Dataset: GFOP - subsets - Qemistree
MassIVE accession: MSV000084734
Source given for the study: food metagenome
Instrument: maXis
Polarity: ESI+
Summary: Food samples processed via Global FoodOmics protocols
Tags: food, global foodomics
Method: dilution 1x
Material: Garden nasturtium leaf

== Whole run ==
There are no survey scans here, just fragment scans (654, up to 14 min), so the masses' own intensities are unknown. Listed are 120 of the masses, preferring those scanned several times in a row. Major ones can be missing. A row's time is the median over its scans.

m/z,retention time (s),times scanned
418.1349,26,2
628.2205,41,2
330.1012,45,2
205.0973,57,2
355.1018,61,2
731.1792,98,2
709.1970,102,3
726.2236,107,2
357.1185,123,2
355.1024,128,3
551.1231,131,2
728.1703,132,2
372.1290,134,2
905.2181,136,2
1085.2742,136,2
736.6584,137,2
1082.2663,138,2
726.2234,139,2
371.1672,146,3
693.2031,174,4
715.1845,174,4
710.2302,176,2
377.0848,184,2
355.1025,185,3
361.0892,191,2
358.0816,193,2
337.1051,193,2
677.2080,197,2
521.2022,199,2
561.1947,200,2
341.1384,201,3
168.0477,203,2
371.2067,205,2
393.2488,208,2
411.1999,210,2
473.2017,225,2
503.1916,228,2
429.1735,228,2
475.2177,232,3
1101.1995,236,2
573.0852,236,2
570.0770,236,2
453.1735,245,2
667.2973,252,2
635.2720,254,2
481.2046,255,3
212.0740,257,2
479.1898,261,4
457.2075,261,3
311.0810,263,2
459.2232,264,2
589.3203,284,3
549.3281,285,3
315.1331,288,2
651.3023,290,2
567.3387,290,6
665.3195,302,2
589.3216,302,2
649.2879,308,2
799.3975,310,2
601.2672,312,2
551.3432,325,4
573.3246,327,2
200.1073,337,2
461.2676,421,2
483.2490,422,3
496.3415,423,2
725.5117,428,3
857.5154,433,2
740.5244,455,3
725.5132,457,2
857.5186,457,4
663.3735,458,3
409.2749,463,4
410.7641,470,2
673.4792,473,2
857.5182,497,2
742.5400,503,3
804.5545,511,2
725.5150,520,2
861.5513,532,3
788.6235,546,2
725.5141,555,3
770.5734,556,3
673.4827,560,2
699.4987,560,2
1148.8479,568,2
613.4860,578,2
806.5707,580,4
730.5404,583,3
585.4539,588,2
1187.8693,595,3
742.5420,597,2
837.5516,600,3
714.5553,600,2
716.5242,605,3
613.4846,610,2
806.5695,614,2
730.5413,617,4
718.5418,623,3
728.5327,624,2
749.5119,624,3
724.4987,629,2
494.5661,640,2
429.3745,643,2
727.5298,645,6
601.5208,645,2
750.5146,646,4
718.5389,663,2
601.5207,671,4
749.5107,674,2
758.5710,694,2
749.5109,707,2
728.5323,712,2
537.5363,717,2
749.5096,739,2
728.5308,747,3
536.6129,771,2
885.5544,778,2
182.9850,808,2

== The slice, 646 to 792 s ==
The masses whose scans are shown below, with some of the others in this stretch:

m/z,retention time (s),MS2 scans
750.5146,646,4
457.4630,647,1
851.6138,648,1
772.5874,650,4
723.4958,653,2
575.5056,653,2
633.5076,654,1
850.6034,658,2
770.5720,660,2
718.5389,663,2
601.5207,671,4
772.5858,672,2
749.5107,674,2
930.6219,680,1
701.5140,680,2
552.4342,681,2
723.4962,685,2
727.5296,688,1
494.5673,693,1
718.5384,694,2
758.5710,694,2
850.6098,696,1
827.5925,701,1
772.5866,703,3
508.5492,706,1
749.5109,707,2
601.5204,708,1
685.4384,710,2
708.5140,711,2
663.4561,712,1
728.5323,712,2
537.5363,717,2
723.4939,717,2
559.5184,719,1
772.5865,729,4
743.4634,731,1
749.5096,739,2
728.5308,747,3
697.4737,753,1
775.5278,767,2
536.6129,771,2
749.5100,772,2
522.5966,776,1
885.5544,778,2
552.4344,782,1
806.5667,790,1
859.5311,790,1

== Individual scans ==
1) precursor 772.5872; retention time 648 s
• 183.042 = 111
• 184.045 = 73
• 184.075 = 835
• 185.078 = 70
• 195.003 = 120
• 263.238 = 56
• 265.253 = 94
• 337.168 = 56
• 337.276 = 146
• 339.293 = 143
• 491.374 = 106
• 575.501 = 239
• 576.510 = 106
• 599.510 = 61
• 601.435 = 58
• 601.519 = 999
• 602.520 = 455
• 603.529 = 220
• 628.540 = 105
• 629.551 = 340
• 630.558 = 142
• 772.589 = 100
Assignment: Level 4: C43H83NO8P+.
Fragment ions: 183.042 = C5H12O5P+; 263.238 = C18H31O+; 265.253 = C18H33O+; 339.293 = C24H37N+•; 491.374 = C30H51O5+; 575.501 = C37H67O4+; 576.510 = C33H71NO4P+; 601.519 = C39H69O4+; 629.551 = C41H73O4+; 772.589 = precursor

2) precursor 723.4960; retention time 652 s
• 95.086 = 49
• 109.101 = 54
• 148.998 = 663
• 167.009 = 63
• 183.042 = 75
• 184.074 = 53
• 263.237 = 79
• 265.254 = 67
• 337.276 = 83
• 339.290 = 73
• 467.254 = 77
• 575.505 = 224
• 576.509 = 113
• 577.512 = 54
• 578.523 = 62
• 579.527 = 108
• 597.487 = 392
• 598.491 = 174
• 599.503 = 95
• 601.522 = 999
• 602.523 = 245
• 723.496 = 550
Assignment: Ion formula probably C39H73NaO8P+. Estimated probability 0.84. Class: Glycerophospholipids.
Fragment ions: 95.086 = C7H11+; 109.101 = C8H13+; 148.998 = C2H7NaO4P+; 167.009 = C2H9NaO5P+; 263.237 = C18H31O+; 339.290 = C21H39O3+; 467.254 = C23H41NaO6P+; 575.505 = C37H67O4+; 599.503 = C37H68NaO4+; 723.496 = precursor

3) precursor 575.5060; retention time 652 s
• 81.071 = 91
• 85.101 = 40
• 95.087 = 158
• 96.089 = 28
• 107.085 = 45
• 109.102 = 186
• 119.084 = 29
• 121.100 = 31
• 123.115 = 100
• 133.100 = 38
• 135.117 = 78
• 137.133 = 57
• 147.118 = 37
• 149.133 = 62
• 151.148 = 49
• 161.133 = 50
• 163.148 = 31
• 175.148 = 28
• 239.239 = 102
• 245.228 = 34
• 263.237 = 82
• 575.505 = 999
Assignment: Ion C37H67O4+, likely [M+H-H2O]+ of C37H68O5; structure open. Estimated probability 0.86. Class: Glycerolipids. A better scan would help confirm this.
Fragment ions: 85.101 = C6H13+; 107.085 = C8H11+; 109.102 = C8H13+; 133.100 = C10H13+; 135.117 = C10H15+; 137.133 = C10H17+; 149.133 = C11H17+; 151.148 = C11H19+; 161.133 = C12H17+; 163.148 = C12H19+; 175.148 = C13H19+; 263.237 = C18H31O+

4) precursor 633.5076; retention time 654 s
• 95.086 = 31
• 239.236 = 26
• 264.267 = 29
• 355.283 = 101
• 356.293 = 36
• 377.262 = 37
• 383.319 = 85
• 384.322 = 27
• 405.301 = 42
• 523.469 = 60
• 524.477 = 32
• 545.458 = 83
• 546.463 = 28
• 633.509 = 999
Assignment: Ion C37H70NaO6+, likely [M+Na]+ of C37H70O6; structure open. Estimated probability 0.98. Class: Glycerolipids.
Fragment ions: 95.086 = C7H11+; 239.236 = C16H31O+; 523.469 = C31H64NaO4+; 545.458 = C35H61O4+; 633.509 = precursor

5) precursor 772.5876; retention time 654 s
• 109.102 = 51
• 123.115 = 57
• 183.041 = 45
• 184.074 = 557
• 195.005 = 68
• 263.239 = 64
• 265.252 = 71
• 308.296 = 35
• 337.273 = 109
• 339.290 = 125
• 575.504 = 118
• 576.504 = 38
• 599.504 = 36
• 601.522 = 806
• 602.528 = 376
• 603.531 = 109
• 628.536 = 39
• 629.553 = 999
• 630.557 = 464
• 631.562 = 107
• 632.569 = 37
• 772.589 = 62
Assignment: Composition C43H83NO8P+; not identified further. Estimated probability 0.98. Class: Glycerophospholipids.
Fragment ions: 109.102 = C8H13+; 183.041 = C5H12O5P+; 184.074 = C5H15NO4P+; 195.005 = C5H8O6P+; 265.252 = C18H33O+; 337.273 = C21H37O3+; 339.290 = C21H39O3+; 575.504 = C37H67O4+; 629.553 = C41H73O4+; 772.589 = precursor

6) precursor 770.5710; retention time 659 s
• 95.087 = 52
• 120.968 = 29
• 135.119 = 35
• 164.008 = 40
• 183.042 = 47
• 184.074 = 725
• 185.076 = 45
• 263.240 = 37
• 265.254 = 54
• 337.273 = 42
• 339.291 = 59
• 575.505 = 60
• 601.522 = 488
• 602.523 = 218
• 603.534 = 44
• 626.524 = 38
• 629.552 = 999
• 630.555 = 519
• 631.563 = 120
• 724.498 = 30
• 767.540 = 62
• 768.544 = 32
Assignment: Composition C43H81NO8P+; not identified further. Estimated probability 1.00. Class: Glycerophospholipids.
Fragment ions: 183.042 = C5H12O5P+; 184.074 = C5H15NO4P+; 337.273 = C21H37O3+; 575.505 = C37H67O4+; 603.534 = C39H71O4+; 629.552 = C41H73O4+

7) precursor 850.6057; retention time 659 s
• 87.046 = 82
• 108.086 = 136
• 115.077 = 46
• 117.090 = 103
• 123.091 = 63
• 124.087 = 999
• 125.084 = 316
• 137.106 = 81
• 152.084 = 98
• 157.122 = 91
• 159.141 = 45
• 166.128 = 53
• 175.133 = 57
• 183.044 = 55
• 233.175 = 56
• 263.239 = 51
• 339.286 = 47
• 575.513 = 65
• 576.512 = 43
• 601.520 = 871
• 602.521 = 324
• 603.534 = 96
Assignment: Fragments with one fitting formula: 157.122 C9H17O2+, 124.087 C6H10N3+.

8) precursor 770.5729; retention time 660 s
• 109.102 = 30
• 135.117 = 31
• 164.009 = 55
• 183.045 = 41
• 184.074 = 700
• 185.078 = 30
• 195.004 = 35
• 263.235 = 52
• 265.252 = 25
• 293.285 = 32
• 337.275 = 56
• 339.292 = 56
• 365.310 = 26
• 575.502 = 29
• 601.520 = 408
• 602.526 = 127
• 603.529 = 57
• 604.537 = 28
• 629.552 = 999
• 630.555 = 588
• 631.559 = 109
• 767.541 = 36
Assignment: Composition C43H81NO8P+; not identified further. Estimated probability 1.00. Class: Glycerophospholipids.
Fragment ions: 183.045 = C12H7O2+; 184.074 = C5H15NO4P+; 337.275 = C21H37O3+; 601.520 = C39H69O4+; 629.552 = C41H73O4+

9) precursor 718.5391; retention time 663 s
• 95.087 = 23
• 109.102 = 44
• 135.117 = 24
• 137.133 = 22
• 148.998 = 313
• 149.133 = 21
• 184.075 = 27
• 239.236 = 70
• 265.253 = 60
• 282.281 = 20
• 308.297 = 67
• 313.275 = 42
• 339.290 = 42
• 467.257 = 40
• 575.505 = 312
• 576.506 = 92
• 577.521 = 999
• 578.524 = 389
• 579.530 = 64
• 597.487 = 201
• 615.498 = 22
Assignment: Fragments are those of a phosphatidylethanolamine. Mass fits PE 34:1, C39H76NO8P, as [M+H]+.
Fragment ions: 109.102 = C8H13+; 265.253 = C18H33O+; 313.275 = C19H37O3+; 339.290 = C21H39O3+; 575.505 = C37H67O4+; 577.521 = C37H69O4+; 597.487 = C32H70O7P+

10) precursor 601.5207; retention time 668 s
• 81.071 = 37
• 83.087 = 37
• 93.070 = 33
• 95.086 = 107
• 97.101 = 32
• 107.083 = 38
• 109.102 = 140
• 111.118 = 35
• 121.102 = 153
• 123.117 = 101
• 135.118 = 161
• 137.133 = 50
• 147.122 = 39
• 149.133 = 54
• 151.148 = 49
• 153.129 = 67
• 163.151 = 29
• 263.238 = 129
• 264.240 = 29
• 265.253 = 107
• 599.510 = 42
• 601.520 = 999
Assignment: Ion C39H69O4+, likely [M+H-H2O]+ of C39H70O5; structure open. Estimated probability 0.91.
Fragment ions: 81.071 = C6H9+; 93.070 = C7H9+; 95.086 = C7H11+; 97.101 = C7H13+; 109.102 = C8H13+; 111.118 = C8H15+; 121.102 = C9H13+; 123.117 = C9H15+; 135.118 = C10H15+; 137.133 = C10H17+; 149.133 = C11H17+; 151.148 = C11H19+; 263.238 = C18H31O+; 265.253 = C18H33O+; 601.520 = precursor

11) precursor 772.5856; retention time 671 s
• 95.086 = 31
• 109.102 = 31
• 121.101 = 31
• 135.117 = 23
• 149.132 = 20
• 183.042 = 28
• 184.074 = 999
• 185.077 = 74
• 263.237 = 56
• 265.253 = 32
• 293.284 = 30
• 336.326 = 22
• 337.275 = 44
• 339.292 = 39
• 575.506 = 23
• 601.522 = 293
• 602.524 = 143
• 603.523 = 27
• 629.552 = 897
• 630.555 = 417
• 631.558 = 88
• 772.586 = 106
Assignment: Composition C43H83NO8P+; not identified further. Estimated probability 0.98. Class: Glycerophospholipids.
Fragment ions: 184.074 = C5H15NO4P+; 263.237 = C18H31O+; 337.275 = C21H37O3+; 629.552 = C41H73O4+; 772.586 = precursor

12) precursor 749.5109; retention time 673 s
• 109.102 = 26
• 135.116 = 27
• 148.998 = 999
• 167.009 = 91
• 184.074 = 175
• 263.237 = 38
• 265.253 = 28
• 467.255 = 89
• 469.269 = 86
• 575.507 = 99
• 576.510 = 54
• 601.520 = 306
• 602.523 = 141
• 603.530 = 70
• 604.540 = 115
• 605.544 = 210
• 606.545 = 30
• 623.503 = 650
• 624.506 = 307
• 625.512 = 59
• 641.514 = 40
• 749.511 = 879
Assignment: Ion C41H75NaO8P+, likely [M+Na]+ of C41H75O8P; structure open. Estimated probability 0.93.
Fragment ions: 148.998 = C2H7NaO4P+; 167.009 = C2H9NaO5P+; 469.269 = C23H43NaO6P+; 601.520 = C39H69O4+; 603.530 = C37H72NaO4+; 749.511 = precursor

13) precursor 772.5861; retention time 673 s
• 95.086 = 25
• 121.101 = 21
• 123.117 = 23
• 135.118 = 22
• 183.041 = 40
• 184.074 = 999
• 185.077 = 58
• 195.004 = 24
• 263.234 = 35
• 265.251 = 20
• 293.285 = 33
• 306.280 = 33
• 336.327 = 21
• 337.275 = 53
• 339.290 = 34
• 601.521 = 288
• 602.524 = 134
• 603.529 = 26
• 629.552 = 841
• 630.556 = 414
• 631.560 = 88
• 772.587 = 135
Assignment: Composition C43H83NO8P+; not identified further. Estimated probability 0.98. Class: Glycerophospholipids.
Fragment ions: 184.074 = C5H15NO4P+; 337.275 = C21H37O3+; 601.521 = C39H69O4+; 629.552 = C41H73O4+; 772.587 = precursor

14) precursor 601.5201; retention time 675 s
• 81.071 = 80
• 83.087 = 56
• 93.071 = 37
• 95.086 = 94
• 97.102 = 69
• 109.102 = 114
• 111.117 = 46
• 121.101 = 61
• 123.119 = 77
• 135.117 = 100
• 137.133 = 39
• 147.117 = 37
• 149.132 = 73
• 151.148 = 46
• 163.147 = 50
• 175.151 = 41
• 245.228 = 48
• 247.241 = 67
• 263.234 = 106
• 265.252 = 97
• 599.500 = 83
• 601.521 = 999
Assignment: Ion C39H69O4+, likely [M+H-H2O]+ of C39H70O5; structure open. A better scan would help confirm this. Estimated probability 0.85.
Fragment ions: 81.071 = C6H9+; 95.086 = C7H11+; 97.102 = C7H13+; 109.102 = C8H13+; 111.117 = C8H15+; 121.101 = C9H13+; 135.117 = C10H15+; 137.133 = C10H17+; 147.117 = C11H15+; 149.132 = C11H17+; 151.148 = C11H19+; 265.252 = C18H33O+; 601.521 = precursor

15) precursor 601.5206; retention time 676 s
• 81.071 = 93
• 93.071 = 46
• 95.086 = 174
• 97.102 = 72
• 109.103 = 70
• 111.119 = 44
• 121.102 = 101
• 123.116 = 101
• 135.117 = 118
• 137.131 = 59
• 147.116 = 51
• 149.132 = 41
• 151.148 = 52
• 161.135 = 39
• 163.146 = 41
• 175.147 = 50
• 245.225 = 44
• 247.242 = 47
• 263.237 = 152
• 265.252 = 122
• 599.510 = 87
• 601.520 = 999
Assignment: Ion C39H69O4+, likely [M+H-H2O]+ of C39H70O5; structure open. Estimated probability 0.91.
Fragment ions: 93.071 = C7H9+; 95.086 = C7H11+; 97.102 = C7H13+; 123.116 = C9H15+; 135.117 = C10H15+; 147.116 = C11H15+; 149.132 = C11H17+; 151.148 = C11H19+; 175.147 = C13H19+; 247.242 = C18H31+; 263.237 = C18H31O+; 265.252 = C18H33O+; 601.520 = precursor

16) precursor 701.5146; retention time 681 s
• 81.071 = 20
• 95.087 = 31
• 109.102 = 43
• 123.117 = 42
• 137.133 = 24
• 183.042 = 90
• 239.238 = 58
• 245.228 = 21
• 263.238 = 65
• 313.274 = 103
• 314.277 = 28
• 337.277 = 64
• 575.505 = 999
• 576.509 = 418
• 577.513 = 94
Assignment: Tentatively 1-palmitoyl-2-linoleoyl-glycero-3-phosphoethanol, CCCCCC=CCC=CCCCCCCCC(=O)OC(COC(=O)CCCCCCCCCCCCCCC)COP(=O)(O)OCC or a related isomer (C39H73O8P, [M+H]+). Estimated probability 0.56. Class: Glycerophospholipids.
Fragment ions: 109.102 = C8H13+; 123.117 = C9H15+; 183.042 = C5H12O5P+; 239.238 = C16H31O+; 263.238 = C18H31O+; 313.274 = C19H37O3+; 575.505 = C37H67O4+

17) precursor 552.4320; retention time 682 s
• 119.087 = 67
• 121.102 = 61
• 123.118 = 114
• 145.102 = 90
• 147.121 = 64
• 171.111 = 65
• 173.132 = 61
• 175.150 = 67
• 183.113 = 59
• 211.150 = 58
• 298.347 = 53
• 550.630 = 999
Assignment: Fragments with one fitting formula: 173.132 C13H17+, 145.102 C11H13+, 121.102 C9H13+.

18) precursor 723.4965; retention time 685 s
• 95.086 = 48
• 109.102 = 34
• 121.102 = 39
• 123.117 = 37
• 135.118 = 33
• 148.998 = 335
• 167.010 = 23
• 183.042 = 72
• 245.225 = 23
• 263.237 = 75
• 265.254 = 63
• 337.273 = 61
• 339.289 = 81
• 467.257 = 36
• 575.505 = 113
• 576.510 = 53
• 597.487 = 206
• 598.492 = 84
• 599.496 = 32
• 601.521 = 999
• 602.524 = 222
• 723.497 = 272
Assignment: Ion formula probably C39H73NaO8P+.

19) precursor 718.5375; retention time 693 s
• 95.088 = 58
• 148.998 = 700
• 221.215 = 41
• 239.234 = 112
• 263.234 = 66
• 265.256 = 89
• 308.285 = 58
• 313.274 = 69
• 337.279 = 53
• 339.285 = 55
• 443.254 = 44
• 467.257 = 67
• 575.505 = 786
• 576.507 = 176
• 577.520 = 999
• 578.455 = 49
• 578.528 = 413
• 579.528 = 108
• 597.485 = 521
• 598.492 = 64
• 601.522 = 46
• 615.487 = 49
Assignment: phosphatidylethanolamine; PE 34:1; C39H76NO8P; [M+H]+.
Fragment ions: 313.274 = C19H37O3+; 575.505 = C37H67O4+; 577.520 = C37H69O4+; 578.455 = C31H65NO6P+; 578.528 = C33H73NO4P+; 597.485 = C32H70O7P+

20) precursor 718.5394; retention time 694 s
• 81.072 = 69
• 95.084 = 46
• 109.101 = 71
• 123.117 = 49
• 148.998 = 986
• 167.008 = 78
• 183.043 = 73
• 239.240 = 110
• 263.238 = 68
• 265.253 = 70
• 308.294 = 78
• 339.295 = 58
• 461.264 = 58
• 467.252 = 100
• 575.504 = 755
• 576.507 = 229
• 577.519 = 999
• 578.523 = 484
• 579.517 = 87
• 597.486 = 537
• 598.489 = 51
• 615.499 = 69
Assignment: PE 34:1, C39H76NO8P, [M+H]+; phosphatidylethanolamine by its class-specific fragments. Sum composition; the individual chains are not resolved.
Fragment ions: 109.101 = C8H13+; 123.117 = C9H15+; 183.043 = C5H12O5P+; 263.238 = C18H31O+; 265.253 = C18H33O+; 575.504 = C37H67O4+; 577.519 = C37H69O4+; 597.486 = C32H70O7P+; 615.499 = C39H67O5+

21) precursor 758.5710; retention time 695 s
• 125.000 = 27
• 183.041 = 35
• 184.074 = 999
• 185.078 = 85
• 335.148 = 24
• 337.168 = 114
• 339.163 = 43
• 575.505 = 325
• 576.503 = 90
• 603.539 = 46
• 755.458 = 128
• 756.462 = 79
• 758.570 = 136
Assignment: Lipid: PC 34:2 (C42H80NO8P, [M+H]+).
Fragment ions: 184.074 = C5H15NO4P+; 575.505 = C37H67O4+; 758.570 = precursor

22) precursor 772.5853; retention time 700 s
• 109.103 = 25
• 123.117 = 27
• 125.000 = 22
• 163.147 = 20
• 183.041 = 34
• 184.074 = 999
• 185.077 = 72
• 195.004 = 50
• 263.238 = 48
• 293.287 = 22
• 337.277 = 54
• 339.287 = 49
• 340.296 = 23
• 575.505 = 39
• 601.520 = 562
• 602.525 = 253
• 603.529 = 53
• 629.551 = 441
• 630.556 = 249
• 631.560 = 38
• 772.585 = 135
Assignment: Composition C43H83NO8P+; not identified further. Estimated probability 0.98. Class: Glycerophospholipids.
Fragment ions: 184.074 = C5H15NO4P+; 263.238 = C18H31O+; 601.520 = C39H69O4+; 629.551 = C41H73O4+; 630.556 = C41H74O4+•; 772.585 = precursor

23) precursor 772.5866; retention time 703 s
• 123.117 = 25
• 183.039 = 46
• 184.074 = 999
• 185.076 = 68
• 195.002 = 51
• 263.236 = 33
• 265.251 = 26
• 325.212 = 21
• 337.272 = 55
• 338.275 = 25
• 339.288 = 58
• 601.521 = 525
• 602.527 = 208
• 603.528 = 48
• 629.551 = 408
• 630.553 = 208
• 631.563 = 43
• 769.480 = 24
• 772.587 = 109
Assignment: Composition C43H83NO8P+; not identified further. Estimated probability 0.98. Class: Glycerophospholipids.
Fragment ions: 184.074 = C5H15NO4P+; 601.521 = C39H69O4+; 629.551 = C41H73O4+; 772.587 = precursor

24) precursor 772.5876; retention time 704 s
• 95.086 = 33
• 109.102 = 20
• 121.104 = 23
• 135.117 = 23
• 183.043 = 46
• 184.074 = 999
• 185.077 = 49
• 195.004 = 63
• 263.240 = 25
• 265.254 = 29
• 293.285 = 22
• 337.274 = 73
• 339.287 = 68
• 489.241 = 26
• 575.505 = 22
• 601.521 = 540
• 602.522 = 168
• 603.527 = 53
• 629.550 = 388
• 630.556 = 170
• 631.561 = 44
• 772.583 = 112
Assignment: Composition C43H83NO8P+; not identified further. Estimated probability 0.98. Class: Glycerophospholipids.
Fragment ions: 183.043 = C5H12O5P+; 184.074 = C5H15NO4P+; 337.274 = C21H37O3+; 601.521 = C39H69O4+; 629.550 = C41H73O4+; 772.583 = precursor

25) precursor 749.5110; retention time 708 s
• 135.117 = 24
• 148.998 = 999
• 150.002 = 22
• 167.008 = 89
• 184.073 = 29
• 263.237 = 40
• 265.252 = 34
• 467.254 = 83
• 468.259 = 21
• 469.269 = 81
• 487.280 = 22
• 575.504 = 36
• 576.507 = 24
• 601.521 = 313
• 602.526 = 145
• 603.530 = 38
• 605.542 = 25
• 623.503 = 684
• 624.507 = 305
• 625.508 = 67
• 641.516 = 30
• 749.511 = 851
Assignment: Ion C41H75NaO8P+, likely [M+Na]+ of C41H75O8P; structure open. Estimated probability 0.95.
Fragment ions: 148.998 = C2H7NaO4P+; 167.008 = C2H9NaO5P+; 467.254 = C23H41NaO6P+; 469.269 = C23H43NaO6P+; 601.521 = C39H69O4+; 749.511 = precursor

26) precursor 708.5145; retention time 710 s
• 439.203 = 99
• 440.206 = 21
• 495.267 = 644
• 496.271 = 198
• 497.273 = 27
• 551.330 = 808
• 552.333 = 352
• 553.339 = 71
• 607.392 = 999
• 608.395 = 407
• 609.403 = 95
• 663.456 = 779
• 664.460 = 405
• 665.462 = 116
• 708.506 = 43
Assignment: Precursor loses C2H7N to 663.456. Candidate ion formulas, none certain: C51H66NO+ 0.20.

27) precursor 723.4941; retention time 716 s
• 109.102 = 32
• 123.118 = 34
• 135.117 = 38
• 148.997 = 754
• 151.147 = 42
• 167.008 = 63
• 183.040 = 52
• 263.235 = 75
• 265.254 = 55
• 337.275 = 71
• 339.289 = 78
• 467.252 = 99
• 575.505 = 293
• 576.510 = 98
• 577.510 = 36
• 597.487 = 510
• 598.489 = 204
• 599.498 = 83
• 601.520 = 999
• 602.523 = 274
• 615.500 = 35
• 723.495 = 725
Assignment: Ion C39H73NaO8P+, likely [M+Na]+ of C39H73O8P; structure open. Estimated probability 0.84. Class: Glycerophospholipids.
Fragment ions: 148.997 = C2H7NaO4P+; 151.147 = C11H19+; 167.008 = C2H9NaO5P+; 263.235 = C16H32NaO+; 337.275 = C21H37O3+; 339.289 = C21H39O3+; 467.252 = C23H41NaO6P+; 575.505 = C37H67O4+; 601.520 = C37H70NaO4+; 723.495 = precursor

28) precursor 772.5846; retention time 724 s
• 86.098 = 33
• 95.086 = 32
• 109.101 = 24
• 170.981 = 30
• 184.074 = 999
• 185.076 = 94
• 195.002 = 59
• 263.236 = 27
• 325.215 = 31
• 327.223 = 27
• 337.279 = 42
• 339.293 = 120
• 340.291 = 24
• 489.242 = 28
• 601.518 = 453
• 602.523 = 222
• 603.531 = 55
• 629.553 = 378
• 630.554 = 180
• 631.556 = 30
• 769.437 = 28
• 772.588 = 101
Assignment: Composition C43H83NO8P+; not identified further. Estimated probability 0.98. Class: Glycerophospholipids.
Fragment ions: 184.074 = C5H15NO4P+; 339.293 = C24H37N+•; 601.518 = C39H69O4+; 629.553 = C41H73O4+; 772.588 = precursor

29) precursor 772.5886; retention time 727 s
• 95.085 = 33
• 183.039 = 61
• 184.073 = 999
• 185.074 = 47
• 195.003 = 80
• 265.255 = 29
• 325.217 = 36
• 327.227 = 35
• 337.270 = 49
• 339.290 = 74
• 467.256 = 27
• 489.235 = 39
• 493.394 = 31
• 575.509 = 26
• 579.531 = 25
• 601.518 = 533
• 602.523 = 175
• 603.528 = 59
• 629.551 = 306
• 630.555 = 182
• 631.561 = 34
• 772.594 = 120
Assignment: Composition C43H83NO8P+; not identified further. Estimated probability 0.98. Class: Glycerophospholipids.
Fragment ions: 184.073 = C5H15NO4P+; 339.290 = C21H39O3+; 601.518 = C39H69O4+; 629.551 = C41H73O4+; 772.594 = precursor

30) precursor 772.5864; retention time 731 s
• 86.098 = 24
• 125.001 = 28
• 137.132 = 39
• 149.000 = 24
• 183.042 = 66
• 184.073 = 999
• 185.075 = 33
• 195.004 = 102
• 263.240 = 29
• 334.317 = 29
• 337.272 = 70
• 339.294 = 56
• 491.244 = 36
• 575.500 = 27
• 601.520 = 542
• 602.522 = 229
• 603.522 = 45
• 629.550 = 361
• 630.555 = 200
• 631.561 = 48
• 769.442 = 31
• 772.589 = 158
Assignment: Composition C43H83NO8P+; not identified further. Estimated probability 0.98. Class: Glycerophospholipids.
Fragment ions: 183.042 = C5H12O5P+; 184.073 = C5H15NO4P+; 601.520 = C39H69O4+; 629.550 = C41H73O4+; 772.589 = precursor

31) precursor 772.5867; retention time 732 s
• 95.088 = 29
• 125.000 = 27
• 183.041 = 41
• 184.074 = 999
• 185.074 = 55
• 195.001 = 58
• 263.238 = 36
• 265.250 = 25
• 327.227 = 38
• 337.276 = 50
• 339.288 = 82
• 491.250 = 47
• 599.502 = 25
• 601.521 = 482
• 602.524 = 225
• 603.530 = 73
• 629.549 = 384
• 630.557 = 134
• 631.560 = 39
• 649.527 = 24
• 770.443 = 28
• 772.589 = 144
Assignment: Composition C43H83NO8P+; not identified further. Estimated probability 0.98. Class: Glycerophospholipids.
Fragment ions: 183.041 = C5H12O5P+; 184.074 = C5H15NO4P+; 339.288 = C21H39O3+; 601.521 = C39H69O4+; 629.549 = C41H73O4+; 630.557 = C37H77NO4P+; 772.589 = precursor

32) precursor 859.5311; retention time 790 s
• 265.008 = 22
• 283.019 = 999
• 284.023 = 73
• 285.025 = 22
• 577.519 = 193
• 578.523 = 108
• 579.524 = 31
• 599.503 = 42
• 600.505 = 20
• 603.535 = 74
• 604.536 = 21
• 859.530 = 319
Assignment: Ion C43H81NaO13P+, likely [M+Na]+ of C43H81O13P; structure open. Estimated probability 0.97. Class: Glycerophospholipids.
Fragment ions: 283.019 = C6H13NaO9P+; 859.530 = precursor

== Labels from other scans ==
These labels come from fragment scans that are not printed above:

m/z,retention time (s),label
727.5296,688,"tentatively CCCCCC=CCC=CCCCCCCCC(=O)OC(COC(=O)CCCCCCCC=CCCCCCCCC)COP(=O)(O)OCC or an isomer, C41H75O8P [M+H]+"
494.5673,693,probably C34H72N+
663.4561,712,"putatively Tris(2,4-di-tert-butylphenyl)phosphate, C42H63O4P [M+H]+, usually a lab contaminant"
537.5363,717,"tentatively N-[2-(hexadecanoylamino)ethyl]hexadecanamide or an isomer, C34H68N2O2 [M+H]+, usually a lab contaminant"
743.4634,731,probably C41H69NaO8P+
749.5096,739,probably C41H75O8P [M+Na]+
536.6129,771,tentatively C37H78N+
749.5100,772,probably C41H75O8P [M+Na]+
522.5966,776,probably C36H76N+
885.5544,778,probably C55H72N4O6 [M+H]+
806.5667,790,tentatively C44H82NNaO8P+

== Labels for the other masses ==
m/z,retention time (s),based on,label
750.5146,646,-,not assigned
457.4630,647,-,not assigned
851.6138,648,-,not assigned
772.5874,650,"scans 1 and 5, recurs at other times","C43H83NO8P+ (perhaps background, or a peak's tail)"
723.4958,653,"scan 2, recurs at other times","tentatively C39H73NaO8P+ (perhaps background, or a peak's tail)"
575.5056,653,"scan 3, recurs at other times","probably C37H68O5 [M+H-H2O]+ (perhaps background, or a peak's tail)"
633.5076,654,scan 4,probably C37H70O6 [M+Na]+
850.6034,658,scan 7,not assigned
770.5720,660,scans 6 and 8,C43H81NO8P+
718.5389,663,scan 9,"PE 34:1, C39H76NO8P [M+H]+"
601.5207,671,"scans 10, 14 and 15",probably C39H70O5 [M+H-H2O]+
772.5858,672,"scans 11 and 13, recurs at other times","C43H83NO8P+ (perhaps background, or a peak's tail)"
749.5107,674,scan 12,probably C41H75O8P [M+Na]+
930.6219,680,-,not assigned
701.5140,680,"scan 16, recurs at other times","tentatively 1-palmitoyl-2-linoleoyl-glycero-3-phosphoethanol or an isomer, C39H73O8P [M+H]+ (perhaps background, or a peak's tail)"
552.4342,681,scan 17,not assigned
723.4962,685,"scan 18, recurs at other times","tentatively C39H73NaO8P+ (perhaps background, or a peak's tail)"
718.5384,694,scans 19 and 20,"PE 34:1, C39H76NO8P [M+H]+"
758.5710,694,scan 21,"PC 34:2, C42H80NO8P [M+H]+"
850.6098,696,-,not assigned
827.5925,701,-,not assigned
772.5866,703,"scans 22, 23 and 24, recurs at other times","C43H83NO8P+ (perhaps background, or a peak's tail)"
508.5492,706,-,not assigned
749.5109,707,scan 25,probably C41H75O8P [M+Na]+
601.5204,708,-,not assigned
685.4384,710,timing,"probably [M+Na]+ of the molecule that gives 663.4561 (putatively Tris(2,4-di-tert-butylphenyl)phosphate), usually a lab contaminant"
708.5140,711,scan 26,not assigned
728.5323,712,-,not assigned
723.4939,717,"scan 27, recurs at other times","probably C39H73O8P [M+Na]+ (perhaps background, or a peak's tail)"
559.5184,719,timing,"probably [M+Na]+ of the molecule that gives 537.5363 (tentatively N-[2-(hexadecanoylamino)ethyl]hexadecanamide or an isomer), usually a lab contaminant"
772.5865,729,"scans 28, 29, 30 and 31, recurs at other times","C43H83NO8P+ (perhaps background, or a peak's tail)"
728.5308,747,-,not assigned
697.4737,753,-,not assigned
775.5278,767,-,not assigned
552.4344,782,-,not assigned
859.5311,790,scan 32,probably C43H81O13P [M+Na]+

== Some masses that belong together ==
- At 712 s, 2 masses probably come from one molecule, putatively Tris(2,4-di-tert-butylphenyl)phosphate (C42H63O4P), usually a lab contaminant: 663.4561 [M+H]+ and 685.4384 [M+Na]+.
- At 717 s, 2 masses probably come from one molecule, tentatively N-[2-(hexadecanoylamino)ethyl]hexadecanamide or an isomer (C34H68N2O2), usually a lab contaminant: 537.5363 [M+H]+ and 559.5184 [M+Na]+.